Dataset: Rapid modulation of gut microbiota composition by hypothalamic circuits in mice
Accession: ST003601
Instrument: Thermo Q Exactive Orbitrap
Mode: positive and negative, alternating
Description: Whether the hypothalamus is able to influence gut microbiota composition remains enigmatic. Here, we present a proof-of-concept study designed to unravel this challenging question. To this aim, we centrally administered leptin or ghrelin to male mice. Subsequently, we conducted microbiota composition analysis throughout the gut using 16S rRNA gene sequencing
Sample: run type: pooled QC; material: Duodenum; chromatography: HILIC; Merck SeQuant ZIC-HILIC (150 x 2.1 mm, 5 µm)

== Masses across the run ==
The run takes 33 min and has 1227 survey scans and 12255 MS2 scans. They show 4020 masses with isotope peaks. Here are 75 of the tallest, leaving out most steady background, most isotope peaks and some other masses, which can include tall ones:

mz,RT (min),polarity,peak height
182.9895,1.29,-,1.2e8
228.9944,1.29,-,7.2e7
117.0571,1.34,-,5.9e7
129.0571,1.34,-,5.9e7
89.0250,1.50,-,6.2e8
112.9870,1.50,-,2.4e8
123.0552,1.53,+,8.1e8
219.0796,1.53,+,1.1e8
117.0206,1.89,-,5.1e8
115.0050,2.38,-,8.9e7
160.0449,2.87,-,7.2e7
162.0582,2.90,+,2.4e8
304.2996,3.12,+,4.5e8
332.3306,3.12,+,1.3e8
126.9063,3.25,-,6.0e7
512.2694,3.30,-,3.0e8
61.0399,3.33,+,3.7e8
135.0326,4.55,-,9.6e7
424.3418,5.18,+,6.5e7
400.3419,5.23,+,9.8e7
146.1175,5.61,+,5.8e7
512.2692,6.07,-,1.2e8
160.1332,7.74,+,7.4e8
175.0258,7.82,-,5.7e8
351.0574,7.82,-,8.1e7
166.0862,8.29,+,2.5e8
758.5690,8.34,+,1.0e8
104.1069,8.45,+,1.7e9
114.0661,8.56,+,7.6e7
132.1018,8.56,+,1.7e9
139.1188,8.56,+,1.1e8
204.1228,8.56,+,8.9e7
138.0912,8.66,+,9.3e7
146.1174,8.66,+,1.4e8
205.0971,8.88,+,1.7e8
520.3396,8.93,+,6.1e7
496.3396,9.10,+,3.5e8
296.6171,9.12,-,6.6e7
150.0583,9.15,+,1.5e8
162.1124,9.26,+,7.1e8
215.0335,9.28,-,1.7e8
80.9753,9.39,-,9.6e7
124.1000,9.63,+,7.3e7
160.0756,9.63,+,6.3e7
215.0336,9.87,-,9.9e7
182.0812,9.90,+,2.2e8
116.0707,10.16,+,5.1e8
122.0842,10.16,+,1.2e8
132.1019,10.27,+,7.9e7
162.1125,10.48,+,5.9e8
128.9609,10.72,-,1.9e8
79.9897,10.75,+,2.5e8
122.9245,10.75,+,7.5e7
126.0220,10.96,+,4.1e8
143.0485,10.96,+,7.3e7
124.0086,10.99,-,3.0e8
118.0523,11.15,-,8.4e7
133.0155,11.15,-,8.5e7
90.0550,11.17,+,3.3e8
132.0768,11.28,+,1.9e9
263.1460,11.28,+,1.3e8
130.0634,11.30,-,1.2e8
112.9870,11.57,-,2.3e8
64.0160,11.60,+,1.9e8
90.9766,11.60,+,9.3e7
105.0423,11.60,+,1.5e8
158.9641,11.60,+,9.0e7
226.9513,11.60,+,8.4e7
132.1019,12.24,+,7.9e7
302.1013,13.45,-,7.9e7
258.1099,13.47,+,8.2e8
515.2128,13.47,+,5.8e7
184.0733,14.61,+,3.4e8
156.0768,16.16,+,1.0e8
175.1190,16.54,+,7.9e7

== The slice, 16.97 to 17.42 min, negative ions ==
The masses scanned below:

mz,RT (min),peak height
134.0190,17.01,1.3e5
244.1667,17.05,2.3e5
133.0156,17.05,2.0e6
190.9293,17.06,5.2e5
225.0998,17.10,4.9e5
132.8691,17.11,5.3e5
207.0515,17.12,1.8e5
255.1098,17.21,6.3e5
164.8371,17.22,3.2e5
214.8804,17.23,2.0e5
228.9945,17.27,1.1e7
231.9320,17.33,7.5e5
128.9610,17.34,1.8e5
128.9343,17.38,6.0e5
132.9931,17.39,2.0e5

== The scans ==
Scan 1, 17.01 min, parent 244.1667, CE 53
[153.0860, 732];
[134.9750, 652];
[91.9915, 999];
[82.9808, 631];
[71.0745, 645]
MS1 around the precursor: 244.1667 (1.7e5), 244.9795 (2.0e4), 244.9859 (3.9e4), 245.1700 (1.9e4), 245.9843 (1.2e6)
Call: Best ion formula, uncertain: C11H22N3O3-. A better scan would help confirm this. Much of the strong signal is not assigned to this ion.

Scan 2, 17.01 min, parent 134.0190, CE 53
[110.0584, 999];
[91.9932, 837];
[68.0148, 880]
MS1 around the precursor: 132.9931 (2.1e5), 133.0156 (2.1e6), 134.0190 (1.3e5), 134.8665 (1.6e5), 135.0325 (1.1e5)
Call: Best ion formula, uncertain: C5HN4O-. The selected precursor is its M+1 isotope peak.

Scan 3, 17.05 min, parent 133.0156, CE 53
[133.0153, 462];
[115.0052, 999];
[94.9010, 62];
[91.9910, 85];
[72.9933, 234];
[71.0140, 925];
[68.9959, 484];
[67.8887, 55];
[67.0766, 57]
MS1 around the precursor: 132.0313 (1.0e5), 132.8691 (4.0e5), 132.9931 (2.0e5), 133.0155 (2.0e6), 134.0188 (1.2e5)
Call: Best ion formula, uncertain: C5HN4O-. A better scan would help confirm this.

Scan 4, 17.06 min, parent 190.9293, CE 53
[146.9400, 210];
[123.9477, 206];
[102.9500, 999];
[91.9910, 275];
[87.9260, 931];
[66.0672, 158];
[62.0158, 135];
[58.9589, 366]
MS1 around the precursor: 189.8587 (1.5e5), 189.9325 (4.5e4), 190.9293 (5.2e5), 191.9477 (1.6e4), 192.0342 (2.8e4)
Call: Reads as inorganic or metal-containing ion. (p = 0.80)

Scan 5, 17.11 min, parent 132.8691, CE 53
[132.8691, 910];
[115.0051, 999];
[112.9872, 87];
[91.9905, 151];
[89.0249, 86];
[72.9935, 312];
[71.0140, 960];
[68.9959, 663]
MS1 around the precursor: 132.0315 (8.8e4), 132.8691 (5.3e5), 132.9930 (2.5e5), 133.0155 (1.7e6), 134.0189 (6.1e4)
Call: No confident match or formula. The spectrum may be mixed.

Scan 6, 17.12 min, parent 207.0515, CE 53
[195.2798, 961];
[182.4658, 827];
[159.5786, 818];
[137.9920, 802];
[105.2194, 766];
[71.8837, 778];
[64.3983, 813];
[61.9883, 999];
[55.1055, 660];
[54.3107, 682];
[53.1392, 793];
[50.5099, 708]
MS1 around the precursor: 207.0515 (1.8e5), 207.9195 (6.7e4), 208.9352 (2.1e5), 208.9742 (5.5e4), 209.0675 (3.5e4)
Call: Best ion formula, uncertain: C7H11O7-. A better scan would help confirm this. Much of the strong signal is not assigned to this ion.

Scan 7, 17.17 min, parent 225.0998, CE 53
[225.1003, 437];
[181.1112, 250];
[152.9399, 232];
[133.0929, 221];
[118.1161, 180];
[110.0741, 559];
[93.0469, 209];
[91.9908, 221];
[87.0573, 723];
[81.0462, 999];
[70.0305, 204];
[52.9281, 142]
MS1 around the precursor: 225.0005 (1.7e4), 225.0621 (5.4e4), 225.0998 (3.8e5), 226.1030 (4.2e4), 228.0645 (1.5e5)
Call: [M-H]- of C9H14N4O3; a weak lead is Alanylhistidine, CC(N)C(=O)NC(Cc1cnc[nH]1)C(=O)O or something close to it. (p = 0.58). Likely class: Carboxylic acids and derivatives.
Peak formulas, by exact mass:
- m/z 70.0305 C3H4NO-
- m/z 81.0462 C4H5N2-
- m/z 87.0573 C3H7N2O-
- m/z 93.0469 C5H5N2-
- m/z 225.1003 C9H13N4O3- precursor

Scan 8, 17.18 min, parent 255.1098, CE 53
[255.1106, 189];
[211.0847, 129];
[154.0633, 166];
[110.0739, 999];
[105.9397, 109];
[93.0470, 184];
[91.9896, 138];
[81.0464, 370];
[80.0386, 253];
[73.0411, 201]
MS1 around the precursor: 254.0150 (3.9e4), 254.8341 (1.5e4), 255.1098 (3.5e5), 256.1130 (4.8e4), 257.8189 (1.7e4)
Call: [M-H]- of C10H16N4O4; probably Thr-His, CC(O)C(N)C(=O)NC(Cc1cnc[nH]1)C(=O)O or a near isomer. (p = 0.76).
Peak formulas, by exact mass:
- m/z 73.0411 C2H5N2O-
- m/z 80.0386 C4H4N2-•
- m/z 81.0464 C4H5N2-
- m/z 211.0847 C8H11N4O3- loss of C2H4O
- m/z 255.1106 C10H15N4O4- precursor

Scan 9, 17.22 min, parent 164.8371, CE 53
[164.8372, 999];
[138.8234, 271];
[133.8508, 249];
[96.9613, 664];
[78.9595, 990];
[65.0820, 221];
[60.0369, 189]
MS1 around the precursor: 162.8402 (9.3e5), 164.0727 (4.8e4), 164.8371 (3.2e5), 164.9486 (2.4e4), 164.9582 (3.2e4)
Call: Reads as inorganic or metal-containing ion. (p = 0.65)

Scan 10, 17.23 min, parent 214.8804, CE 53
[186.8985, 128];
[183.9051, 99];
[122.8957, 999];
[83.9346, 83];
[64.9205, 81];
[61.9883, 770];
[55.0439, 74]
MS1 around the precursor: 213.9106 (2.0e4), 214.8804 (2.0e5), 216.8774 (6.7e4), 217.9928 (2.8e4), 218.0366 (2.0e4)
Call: Reads as inorganic or metal-containing ion. (p = 0.80)

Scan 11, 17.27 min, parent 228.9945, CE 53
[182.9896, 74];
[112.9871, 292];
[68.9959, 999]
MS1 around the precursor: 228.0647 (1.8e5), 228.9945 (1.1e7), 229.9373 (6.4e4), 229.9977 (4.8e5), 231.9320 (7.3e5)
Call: Best ion formula, uncertain: C4H3F6O4-. (p = 0.84).
Peak formulas, by exact mass:
- m/z 68.9959 CF3-
- m/z 182.9896 C3HF6O2- loss of CH2O2

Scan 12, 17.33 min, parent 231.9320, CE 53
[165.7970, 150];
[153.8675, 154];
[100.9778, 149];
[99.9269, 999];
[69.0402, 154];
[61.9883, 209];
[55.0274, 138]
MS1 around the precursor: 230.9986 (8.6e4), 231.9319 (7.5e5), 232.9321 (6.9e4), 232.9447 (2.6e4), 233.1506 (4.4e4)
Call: Reads as inorganic or metal-containing ion. (p = 0.65)

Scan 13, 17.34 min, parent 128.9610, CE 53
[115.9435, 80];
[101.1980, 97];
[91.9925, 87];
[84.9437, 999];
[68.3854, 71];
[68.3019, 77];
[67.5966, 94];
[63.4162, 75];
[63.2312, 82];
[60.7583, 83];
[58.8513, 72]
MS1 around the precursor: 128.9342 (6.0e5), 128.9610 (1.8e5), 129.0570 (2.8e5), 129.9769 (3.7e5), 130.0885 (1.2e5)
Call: Reads as inorganic or metal-containing ion. A better scan would help confirm this. (p = 0.78) The spectrum may be mixed.

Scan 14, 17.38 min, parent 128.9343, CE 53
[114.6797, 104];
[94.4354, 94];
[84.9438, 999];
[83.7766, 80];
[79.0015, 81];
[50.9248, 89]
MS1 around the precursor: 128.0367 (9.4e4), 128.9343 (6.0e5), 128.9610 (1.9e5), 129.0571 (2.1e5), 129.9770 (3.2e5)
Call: Reads as inorganic or metal-containing ion. A better scan would help confirm this. (p = 0.78)

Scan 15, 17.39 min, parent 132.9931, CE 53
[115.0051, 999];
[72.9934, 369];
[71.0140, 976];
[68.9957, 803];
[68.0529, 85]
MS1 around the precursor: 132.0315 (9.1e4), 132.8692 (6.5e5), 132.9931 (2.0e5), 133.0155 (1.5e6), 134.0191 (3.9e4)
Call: Low-mass fragments fit 71.0140 C3H3O2-. The spectrum may be mixed.

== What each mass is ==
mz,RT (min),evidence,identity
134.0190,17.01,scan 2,perhaps an isotope peak of C5HN4O-
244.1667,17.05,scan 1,tentatively C11H22N3O3- (the spectrum may be mixed)
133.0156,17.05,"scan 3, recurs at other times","tentatively C5HN4O- (perhaps background, or a peak's tail)"
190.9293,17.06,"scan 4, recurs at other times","probably an inorganic or metal-containing ion (perhaps background, or a peak's tail)"
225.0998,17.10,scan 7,"tentatively Alanylhistidine or an isomer, C9H14N4O3 [M-H]-"
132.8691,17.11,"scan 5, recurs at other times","unlabelled (perhaps background, or a peak's tail)"
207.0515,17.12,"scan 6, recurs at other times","tentatively C7H11O7- (the spectrum may be mixed) (perhaps background, or a peak's tail)"
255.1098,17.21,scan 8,"likely Thr-His or an isomer, C10H16N4O4 [M-H]-"
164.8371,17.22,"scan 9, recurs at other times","probably an inorganic or metal-containing ion (perhaps background, or a peak's tail)"
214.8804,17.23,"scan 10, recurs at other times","probably an inorganic or metal-containing ion (perhaps background, or a peak's tail)"
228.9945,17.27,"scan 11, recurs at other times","tentatively C4H3F6O4- (perhaps background, or a peak's tail)"
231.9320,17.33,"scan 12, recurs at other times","probably an inorganic or metal-containing ion (perhaps background, or a peak's tail)"
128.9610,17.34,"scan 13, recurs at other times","probably an inorganic or metal-containing ion (perhaps background, or a peak's tail)"
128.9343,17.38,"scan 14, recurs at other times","probably an inorganic or metal-containing ion (perhaps background, or a peak's tail)"
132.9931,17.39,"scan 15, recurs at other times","unlabelled (perhaps background, or a peak's tail)"